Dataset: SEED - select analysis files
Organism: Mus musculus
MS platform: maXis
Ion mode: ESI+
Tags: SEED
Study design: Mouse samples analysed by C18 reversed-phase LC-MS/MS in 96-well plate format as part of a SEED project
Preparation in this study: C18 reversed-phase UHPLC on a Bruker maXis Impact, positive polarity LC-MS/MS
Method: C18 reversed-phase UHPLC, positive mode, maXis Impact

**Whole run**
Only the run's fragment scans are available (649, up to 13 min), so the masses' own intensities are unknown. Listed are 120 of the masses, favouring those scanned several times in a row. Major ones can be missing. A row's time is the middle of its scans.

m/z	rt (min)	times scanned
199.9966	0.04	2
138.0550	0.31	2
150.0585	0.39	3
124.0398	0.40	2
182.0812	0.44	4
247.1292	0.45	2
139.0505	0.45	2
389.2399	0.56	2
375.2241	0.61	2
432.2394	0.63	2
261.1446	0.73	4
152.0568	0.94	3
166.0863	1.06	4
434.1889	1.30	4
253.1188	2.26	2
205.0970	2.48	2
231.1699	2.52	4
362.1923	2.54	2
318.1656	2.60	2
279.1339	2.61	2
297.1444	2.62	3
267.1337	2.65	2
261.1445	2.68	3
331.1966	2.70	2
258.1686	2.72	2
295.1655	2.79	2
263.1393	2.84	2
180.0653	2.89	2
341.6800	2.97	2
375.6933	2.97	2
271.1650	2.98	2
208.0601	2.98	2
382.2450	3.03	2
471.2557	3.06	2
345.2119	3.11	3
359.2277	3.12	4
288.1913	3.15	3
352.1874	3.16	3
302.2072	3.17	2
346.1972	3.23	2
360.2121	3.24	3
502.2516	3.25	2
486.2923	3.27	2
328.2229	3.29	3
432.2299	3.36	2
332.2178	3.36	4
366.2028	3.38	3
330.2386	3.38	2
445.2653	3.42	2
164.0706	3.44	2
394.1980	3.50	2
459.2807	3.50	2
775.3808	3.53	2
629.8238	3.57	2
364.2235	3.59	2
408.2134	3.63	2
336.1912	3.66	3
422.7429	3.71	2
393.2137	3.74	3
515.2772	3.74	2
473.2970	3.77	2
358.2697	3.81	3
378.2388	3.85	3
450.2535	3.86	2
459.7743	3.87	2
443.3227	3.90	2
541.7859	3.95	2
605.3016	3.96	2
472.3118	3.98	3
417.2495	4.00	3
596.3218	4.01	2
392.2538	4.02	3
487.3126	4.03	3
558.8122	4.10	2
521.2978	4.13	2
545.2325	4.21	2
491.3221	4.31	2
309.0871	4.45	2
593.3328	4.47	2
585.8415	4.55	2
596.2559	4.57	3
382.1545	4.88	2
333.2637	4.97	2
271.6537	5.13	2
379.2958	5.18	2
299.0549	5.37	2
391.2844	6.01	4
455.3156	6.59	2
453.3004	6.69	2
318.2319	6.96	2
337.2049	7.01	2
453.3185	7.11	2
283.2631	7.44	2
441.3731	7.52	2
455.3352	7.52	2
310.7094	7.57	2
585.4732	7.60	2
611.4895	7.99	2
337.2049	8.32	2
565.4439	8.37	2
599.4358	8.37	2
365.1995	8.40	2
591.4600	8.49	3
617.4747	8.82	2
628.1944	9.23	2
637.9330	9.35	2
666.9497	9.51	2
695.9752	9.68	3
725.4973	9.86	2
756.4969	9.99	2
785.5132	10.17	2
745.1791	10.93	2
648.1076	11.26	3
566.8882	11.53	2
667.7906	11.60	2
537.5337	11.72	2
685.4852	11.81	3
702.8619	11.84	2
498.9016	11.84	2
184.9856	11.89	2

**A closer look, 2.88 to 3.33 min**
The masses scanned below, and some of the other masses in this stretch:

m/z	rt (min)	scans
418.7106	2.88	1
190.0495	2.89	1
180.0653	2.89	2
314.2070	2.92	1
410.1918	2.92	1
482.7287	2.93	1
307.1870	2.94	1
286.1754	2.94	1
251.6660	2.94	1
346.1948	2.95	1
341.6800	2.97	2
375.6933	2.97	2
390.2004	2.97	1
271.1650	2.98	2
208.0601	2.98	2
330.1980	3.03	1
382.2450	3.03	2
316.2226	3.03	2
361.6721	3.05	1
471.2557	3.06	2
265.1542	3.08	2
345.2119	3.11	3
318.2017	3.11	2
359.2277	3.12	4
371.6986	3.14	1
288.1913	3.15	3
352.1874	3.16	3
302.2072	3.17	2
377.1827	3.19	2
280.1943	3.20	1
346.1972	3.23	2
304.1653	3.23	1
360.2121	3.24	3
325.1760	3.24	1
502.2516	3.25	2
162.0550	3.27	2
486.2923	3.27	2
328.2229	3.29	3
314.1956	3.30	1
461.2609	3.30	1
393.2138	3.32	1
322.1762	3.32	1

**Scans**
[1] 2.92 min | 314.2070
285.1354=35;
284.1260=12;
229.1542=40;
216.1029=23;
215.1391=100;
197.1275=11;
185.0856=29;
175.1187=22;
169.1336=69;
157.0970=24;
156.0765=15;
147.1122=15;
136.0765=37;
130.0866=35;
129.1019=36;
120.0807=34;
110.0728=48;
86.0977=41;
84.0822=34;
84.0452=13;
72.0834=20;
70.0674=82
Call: [M+H]+ of C15H27N3O4; a weak lead is Pro-Val-Val, CC(C)C(NC(=O)C(NC(=O)C1CCCN1)C(C)C)C(=O)O or something close to it. This scan alone may not settle the call. (p = 0.59).
Fragment ions:
  84.0452 C4H6NO+
  130.0866 C6H12NO2+ loss of C9H16N2O2
  147.1122 C6H15N2O2+ loss of C9H13NO2
  156.0765 C6H10N3O2+ loss of C9H18O2
  157.0970 C7H13N2O2+ loss of C8H15NO2
  169.1336 C9H17N2O+ loss of C6H11NO3
  215.1391 C10H19N2O3+ loss of C5H9NO
  229.1542 C11H21N2O3+ loss of C4H7NO

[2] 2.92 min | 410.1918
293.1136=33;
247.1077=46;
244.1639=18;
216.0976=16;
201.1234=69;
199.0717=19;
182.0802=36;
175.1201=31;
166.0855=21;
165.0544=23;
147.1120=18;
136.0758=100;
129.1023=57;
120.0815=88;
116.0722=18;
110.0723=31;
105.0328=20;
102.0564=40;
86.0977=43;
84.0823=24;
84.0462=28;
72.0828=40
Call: [M+H]+ of C19H27N3O7; a weak lead is Glu-Val-Tyr, CC(C)C(NC(=O)C(N)CCC(=O)O)C(=O)NC(Cc1ccc(O)cc1)C(=O)O or something close to it. (p = 0.52).
Ranked candidates for C19H27N3O7 [M+H]+:
  Glu-Val-Tyr, CC(C)C(NC(=O)C(N)CCC(=O)O)C(=O)NC(Cc1ccc(O)cc1)C(=O)O, p=0.08
  Val-Glu-Tyr, CC(C)C(N)C(=O)NC(CCC(=O)O)C(=O)NC(Cc1ccc(O)cc1)C(=O)O, p=0.05
  other, p=0.87
Fragment ions:
  105.0328 C7H5O+
  110.0723 C5H8N3+
  165.0544 C9H9O3+
  199.0717 C8H11N2O4+
  201.1234 C9H17N2O3+
  216.0976 C8H14N3O4+ loss of C11H14O3
  247.1077 C13H15N2O3+ loss of C6H13NO4
  293.1136 C14H17N2O5+ loss of C5H11NO2

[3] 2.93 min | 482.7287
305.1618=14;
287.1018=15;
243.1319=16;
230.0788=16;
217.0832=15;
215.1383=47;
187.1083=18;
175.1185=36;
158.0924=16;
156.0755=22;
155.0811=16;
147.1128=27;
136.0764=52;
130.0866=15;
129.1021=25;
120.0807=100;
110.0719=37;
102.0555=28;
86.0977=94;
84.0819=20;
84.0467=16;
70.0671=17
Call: Small ions: 158.0924 C6H12N3O2+, 147.1128 C6H15N2O2+, 130.0866 C6H12NO2+, 110.0719 C5H8N3+, 102.0555 C4H8NO2+.

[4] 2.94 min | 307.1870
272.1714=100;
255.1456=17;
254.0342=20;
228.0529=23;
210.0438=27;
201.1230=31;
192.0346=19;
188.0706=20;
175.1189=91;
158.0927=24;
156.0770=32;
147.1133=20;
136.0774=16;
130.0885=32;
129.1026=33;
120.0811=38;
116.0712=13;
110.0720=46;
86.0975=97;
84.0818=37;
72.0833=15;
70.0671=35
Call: Small ions: 158.0927 C6H12N3O2+, 156.0770 C6H10N3O2+, 147.1133 C6H15N2O2+, 116.0712 C5H10NO2+.

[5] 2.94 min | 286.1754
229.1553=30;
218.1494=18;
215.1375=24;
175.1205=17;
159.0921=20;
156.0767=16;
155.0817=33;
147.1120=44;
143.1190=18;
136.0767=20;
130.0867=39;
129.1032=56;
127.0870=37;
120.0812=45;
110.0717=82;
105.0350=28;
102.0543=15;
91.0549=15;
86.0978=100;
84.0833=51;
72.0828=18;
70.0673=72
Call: Small ions: 156.0767 C6H10N3O2+, 155.0817 C7H11N2O2+, 130.0867 C6H12NO2+, 127.0870 C6H11N2O+, 110.0717 C5H8N3+, 91.0549 C7H7+.

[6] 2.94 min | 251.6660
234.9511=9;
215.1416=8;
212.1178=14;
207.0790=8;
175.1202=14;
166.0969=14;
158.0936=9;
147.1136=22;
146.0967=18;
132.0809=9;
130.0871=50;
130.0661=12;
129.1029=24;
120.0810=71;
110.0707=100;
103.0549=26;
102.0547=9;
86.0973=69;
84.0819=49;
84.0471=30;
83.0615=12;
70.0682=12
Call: Unknown.

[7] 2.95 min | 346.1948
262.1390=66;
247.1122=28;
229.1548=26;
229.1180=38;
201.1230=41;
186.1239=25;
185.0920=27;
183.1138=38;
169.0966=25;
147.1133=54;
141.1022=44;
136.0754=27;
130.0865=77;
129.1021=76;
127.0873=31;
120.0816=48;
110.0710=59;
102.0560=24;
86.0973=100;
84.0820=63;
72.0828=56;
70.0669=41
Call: Small ions: 147.1133 C6H15N2O2+, 141.1022 C7H13N2O+, 130.0865 C6H12NO2+, 127.0873 C6H11N2O+, 110.0710 C5H8N3+.

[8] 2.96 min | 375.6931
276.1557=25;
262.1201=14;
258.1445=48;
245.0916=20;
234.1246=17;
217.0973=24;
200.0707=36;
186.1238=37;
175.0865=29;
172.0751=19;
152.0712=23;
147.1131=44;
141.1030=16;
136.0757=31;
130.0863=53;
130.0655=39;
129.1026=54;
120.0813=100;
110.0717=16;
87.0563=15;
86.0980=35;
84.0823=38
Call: Small ions: 152.0712 C8H10NO2+, 147.1131 C6H15N2O2+, 141.1030 C7H13N2O+, 130.0863 C6H12NO2+, 130.0655 C9H8N+, 110.0717 C5H8N3+.

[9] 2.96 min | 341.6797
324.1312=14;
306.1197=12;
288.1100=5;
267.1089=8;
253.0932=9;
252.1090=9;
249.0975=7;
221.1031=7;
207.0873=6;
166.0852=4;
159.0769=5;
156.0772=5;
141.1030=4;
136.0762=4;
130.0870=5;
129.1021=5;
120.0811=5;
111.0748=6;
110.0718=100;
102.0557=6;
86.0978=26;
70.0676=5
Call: Small ions: 110.0718 C5H8N3+, 102.0557 C4H8NO2+.

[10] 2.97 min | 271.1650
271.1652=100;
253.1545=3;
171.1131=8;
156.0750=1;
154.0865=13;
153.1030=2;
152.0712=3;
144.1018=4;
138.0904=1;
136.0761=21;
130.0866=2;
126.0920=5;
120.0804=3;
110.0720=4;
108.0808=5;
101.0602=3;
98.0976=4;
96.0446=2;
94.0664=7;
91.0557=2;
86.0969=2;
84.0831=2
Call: Ion C13H23N2O4+, likely [M+H]+ of C13H22N2O4; structure open. (p = 0.77).
Ranked candidates for C13H22N2O4 [M+H]+:
  O=C(O)CCCCN=CCC=NCCCCC(=O)O (in silico), p=0.10
  other, p=0.90
Fragment ions:
  86.0969 C5H12N+ loss of C8H11NO4
  96.0446 C5H6NO+ loss of C8H17NO3
  101.0602 C5H9O2+ loss of C8H14N2O2
  108.0808 C7H10N+ loss of C6H13NO4
  126.0920 C7H12NO+ loss of C6H11NO3
  130.0866 C6H12NO2+ loss of C7H11NO2
  144.1018 C7H14NO2+ loss of C6H9NO2
  152.0712 C8H10NO2+ loss of C5H13NO2
  153.1030 C8H13N2O+ loss of C5H10O3
  154.0865 C8H12NO2+ loss of C5H11NO2
  171.1131 C8H15N2O2+ loss of C5H8O2
  253.1545 C13H21N2O3+ loss of H2O
  271.1652 C13H23N2O4+ (precursor)

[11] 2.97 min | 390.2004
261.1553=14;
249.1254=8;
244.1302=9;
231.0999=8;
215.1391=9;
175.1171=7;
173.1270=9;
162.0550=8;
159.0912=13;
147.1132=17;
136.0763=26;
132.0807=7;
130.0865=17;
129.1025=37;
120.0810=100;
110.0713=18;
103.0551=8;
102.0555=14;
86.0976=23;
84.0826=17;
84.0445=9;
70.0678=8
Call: Small ions: 147.1132 C6H15N2O2+, 132.0807 C9H10N+, 130.0865 C6H12NO2+, 110.0713 C5H8N3+, 102.0555 C4H8NO2+, 84.0445 C4H6NO+.

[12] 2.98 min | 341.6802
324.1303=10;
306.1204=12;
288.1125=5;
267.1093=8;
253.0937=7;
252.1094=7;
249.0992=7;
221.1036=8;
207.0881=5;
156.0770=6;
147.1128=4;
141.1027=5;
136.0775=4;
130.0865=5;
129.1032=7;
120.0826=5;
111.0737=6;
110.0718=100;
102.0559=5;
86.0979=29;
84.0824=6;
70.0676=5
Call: Small ions: 130.0865 C6H12NO2+, 110.0718 C5H8N3+.

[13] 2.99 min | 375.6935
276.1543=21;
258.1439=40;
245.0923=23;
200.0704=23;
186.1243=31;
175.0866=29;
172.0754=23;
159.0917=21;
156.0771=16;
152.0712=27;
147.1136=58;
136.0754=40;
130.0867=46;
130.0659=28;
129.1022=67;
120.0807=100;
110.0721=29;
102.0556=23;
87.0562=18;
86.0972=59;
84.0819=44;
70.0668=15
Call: Small ions: 159.0917 C10H11N2+, 156.0771 C6H10N3O2+, 152.0712 C8H10NO2+, 147.1136 C6H15N2O2+, 130.0867 C6H12NO2+, 130.0659 C9H8N+, 102.0556 C4H8NO2+.

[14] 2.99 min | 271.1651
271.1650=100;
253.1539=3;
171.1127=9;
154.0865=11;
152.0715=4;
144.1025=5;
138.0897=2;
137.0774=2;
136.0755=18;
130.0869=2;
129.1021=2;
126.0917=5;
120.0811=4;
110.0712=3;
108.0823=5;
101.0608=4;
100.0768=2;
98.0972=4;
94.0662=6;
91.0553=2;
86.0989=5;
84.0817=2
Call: Ion C13H23N2O4+, likely [M+H]+ of C13H22N2O4; structure open. (p = 0.77).
Ranked candidates for C13H22N2O4 [M+H]+:
  O=C(O)CCCCN=CCC=NCCCCC(=O)O (in silico), p=0.10
  other, p=0.90
Fragment ions:
  84.0817 C5H10N+ loss of C8H13NO4
  91.0553 C7H7+ loss of C6H16N2O4
  94.0662 C6H8N+ loss of C7H15NO4
  98.0972 C6H12N+ loss of C7H11NO4
  100.0768 C5H10NO+ loss of C8H13NO3
  101.0608 C5H9O2+ loss of C8H14N2O2
  126.0917 C7H12NO+ loss of C6H11NO3
  130.0869 C6H12NO2+ loss of C7H11NO2
  144.1025 C7H14NO2+ loss of C6H9NO2
  152.0715 C8H10NO2+ loss of C5H13NO2
  154.0865 C8H12NO2+ loss of C5H11NO2
  171.1127 C8H15N2O2+ loss of C5H8O2
  271.1650 C13H23N2O4+ (precursor)

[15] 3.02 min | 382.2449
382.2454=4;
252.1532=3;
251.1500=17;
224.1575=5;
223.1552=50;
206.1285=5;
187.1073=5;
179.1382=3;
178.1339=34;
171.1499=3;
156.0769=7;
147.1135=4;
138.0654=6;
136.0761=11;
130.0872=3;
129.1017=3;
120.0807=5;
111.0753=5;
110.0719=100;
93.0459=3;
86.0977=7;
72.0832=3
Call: Ion C18H32N5O4+, likely [M+H]+ of C18H31N5O4; structure open. (p = 0.97). Likely class: Polypeptides.
Ranked candidates for C18H31N5O4 [M+H]+:
  CC(C)CC(NC(=O)C(CC(C)C)NC(=O)C(N)Cc1cnc[nH]1)C(=O)O, p=0.16
  CCC(C)C(NC(=O)C(CC(C)C)NC(=O)C(N)Cc1cnc[nH]1)C(=O)O, p=0.08
  CCC(C)C(NC(=O)C(NC(=O)C(N)Cc1cnc[nH]1)C(C)CC)C(=O)O, p=0.08
  CCC(C)C(NC(=O)C(N)Cc1cnc[nH]1)C(=O)NC(CC(C)C)C(=O)O, p=0.06
  other, p=0.62
Fragment ions:
  110.0719 C5H8N3+
  156.0769 C6H10N3O2+
  178.1339 C10H16N3+
  187.1073 C8H15N2O3+ loss of C10H17N3O
  206.1285 C11H16N3O+ loss of C7H16N2O3
  223.1552 C11H19N4O+ loss of C7H13NO3
  251.1500 C12H19N4O2+ loss of C6H13NO2
  382.2454 C18H32N5O4+ (precursor)

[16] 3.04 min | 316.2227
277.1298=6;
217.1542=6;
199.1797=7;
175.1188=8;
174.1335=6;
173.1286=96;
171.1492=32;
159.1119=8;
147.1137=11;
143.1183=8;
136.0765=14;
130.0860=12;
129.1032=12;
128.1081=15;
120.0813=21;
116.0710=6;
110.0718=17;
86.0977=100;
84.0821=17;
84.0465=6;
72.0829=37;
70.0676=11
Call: Ion C15H30N3O4+, likely [M+H]+ of C15H29N3O4; structure open. (p = 0.96).
Fragment ions:
  110.0718 C5H8N3+
  116.0710 C5H10NO2+
  128.1081 C7H14NO+ loss of C8H16N2O3
  130.0860 C6H12NO2+ loss of C9H18N2O2
  143.1183 C7H15N2O+ loss of C8H15NO3
  147.1137 C6H15N2O2+ loss of C9H15NO2
  171.1492 C9H19N2O+ loss of C6H11NO3
  173.1286 C8H17N2O2+ loss of C7H13NO2
  217.1542 C10H21N2O3+ loss of C5H9NO

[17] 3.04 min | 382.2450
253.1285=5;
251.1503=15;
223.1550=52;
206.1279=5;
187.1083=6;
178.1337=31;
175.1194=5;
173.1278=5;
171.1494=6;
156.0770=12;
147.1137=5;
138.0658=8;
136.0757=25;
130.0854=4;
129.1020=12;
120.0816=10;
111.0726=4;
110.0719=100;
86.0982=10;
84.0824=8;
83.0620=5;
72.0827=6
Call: [M+H]+ of C18H31N5O4; a weak lead is CCC(C)C(NC(=O)C(Cc1cnc[nH]1)NC(=O)C(N)CC(C)C)C(=O)O or something close to it. (p = 0.52). Likely class: Polypeptides.
Fragment ions:
  110.0719 C5H8N3+
  138.0658 C6H8N3O+
  147.1137 C6H15N2O2+
  156.0770 C6H10N3O2+
  171.1494 C9H19N2O+
  175.1194 C6H15N4O2+
  178.1337 C10H16N3+
  187.1083 C8H15N2O3+ loss of C10H17N3O
  223.1550 C11H19N4O+ loss of C7H13NO3
  251.1503 C12H19N4O2+ loss of C6H13NO2

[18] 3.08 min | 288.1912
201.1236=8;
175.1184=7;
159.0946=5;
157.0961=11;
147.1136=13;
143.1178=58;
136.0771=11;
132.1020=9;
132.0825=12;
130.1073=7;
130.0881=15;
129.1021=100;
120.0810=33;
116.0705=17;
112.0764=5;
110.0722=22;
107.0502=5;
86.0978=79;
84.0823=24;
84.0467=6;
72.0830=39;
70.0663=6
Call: Ion C13H26N3O4+, likely [M+H]+ of C13H25N3O4; structure open. This scan alone may not settle the call. (p = 0.90).
Fragment ions:
  107.0502 C7H7O+
  110.0722 C5H8N3+ loss of C8H18O4
  116.0705 C5H10NO2+ loss of C8H16N2O2
  132.1020 C6H14NO2+ loss of C7H12N2O2
  143.1178 C7H15N2O+ loss of C6H11NO3
  147.1136 C6H15N2O2+ loss of C7H11NO2
  201.1236 C9H17N2O3+ loss of C4H9NO

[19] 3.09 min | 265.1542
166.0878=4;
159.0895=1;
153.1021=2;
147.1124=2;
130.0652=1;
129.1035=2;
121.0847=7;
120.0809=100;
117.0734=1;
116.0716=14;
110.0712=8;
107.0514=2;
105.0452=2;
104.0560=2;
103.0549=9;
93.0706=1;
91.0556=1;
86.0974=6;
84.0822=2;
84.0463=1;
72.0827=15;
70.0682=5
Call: [M+H]+ of C14H20N2O3; probably Phenylalanylvaline, CC(C)C(NC(=O)C(N)Cc1ccccc1)C(=O)O or a near isomer. (p = 0.75). Likely class: Carboxylic acids and derivatives.
Fragment ions:
  86.0974 C5H12N+ loss of C9H9NO3
  103.0549 C8H7+ loss of C6H14N2O3
  116.0716 C5H10NO2+ loss of C9H11NO

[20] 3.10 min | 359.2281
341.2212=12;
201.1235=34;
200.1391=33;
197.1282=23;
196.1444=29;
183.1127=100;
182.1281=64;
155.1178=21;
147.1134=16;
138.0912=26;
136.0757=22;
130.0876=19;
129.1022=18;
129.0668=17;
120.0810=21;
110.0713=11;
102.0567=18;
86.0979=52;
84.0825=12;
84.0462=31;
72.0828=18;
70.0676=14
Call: [M+H]+ of C16H30N4O5; a weak lead is Gln-Val-Leu, CC(C)CC(NC(=O)C(NC(=O)C(N)CCC(N)=O)C(C)C)C(=O)O or something close to it. (p = 0.51).
Ranked candidates for C16H30N4O5 [M+H]+:
  Gln-Val-Leu, CC(C)CC(NC(=O)C(NC(=O)C(N)CCC(N)=O)C(C)C)C(=O)O, p=0.28
  Gln-Val-Ile, CCC(C)C(NC(=O)C(NC(=O)C(N)CCC(N)=O)C(C)C)C(=O)O, p=0.08
  other, p=0.64
Fragment ions:
  110.0713 C5H8N3+
  129.0668 C5H9N2O2+
  138.0912 C8H12NO+
  147.1134 C6H15N2O2+
  155.1178 C8H15N2O+
  183.1127 C9H15N2O2+ loss of C7H16N2O3
  196.1444 C10H18N3O+ loss of C6H13NO4
  197.1282 C10H17N2O2+ loss of C6H14N2O3
  200.1391 C9H18N3O2+ loss of C7H13NO3
  201.1235 C9H17N2O3+ loss of C7H14N2O2

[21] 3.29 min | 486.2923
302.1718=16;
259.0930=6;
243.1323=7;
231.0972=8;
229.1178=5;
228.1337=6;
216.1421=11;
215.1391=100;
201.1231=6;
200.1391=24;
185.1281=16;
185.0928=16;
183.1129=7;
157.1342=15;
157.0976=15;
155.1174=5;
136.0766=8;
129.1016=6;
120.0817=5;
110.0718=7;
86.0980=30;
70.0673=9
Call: Ion C22H40N5O7+, likely [M+H]+ of C22H39N5O7; structure open. (p = 0.87).
Fragment ions:
  110.0718 C5H8N3+
  155.1174 C8H15N2O+
  157.0976 C7H13N2O2+
  157.1342 C8H17N2O+
  183.1129 C9H15N2O2+
  185.0928 C8H13N2O3+
  185.1281 C9H17N2O2+
  200.1391 C9H18N3O2+
  201.1231 C9H17N2O3+
  215.1391 C10H19N2O3+
  231.0972 C9H15N2O5+
  259.0930 C10H15N2O6+
  302.1718 C13H24N3O5+ loss of C9H16N2O2

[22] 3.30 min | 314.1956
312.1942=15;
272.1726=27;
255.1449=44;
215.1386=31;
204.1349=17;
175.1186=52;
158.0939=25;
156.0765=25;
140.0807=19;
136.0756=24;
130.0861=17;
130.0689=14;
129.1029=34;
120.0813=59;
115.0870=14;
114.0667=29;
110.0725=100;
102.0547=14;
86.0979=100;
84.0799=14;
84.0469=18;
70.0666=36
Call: Best ion formula, uncertain: C16H28NO5+. This spectrum alone may not be enough to confirm it.

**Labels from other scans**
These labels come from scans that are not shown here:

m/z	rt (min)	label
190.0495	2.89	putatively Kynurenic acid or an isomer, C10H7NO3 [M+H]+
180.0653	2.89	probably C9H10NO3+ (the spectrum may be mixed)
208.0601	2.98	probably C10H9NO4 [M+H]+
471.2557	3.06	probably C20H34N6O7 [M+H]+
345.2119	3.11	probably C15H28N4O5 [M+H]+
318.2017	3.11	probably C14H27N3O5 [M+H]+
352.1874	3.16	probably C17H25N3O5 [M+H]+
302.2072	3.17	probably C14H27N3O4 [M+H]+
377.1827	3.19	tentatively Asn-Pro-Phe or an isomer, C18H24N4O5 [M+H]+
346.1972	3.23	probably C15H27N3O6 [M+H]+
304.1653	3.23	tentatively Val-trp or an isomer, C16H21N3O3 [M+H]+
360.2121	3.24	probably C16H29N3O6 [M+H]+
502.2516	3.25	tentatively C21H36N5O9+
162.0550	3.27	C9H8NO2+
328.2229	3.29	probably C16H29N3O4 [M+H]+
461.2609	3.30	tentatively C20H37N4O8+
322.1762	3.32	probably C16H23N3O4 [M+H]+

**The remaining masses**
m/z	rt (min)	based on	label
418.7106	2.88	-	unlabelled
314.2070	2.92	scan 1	tentatively Pro-Val-Val or an isomer, C15H27N3O4 [M+H]+
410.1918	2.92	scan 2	tentatively Glu-Val-Tyr or an isomer, C19H27N3O7 [M+H]+
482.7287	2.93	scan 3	unlabelled
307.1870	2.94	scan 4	unlabelled
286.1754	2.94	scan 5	unlabelled
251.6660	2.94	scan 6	unlabelled
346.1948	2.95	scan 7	unlabelled
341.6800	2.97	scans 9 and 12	unlabelled
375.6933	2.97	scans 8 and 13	unlabelled
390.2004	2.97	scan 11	unlabelled
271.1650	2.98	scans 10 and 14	probably C13H22N2O4 [M+H]+
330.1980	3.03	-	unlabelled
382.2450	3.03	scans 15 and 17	tentatively CCC(C)C(NC(=O)C(Cc1cnc[nH]1)NC(=O)C(N)CC(C)C)C(=O)O or an isomer, C18H31N5O4 [M+H]+
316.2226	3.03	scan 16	probably C15H29N3O4 [M+H]+
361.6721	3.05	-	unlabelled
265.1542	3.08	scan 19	likely Phenylalanylvaline or an isomer, C14H20N2O3 [M+H]+
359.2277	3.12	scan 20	tentatively Gln-Val-Leu or an isomer, C16H30N4O5 [M+H]+
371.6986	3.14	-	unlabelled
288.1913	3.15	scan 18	probably C13H25N3O4 [M+H]+
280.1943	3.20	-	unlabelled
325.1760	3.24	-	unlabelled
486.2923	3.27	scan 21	probably C22H39N5O7 [M+H]+
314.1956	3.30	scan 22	tentatively C16H28NO5+
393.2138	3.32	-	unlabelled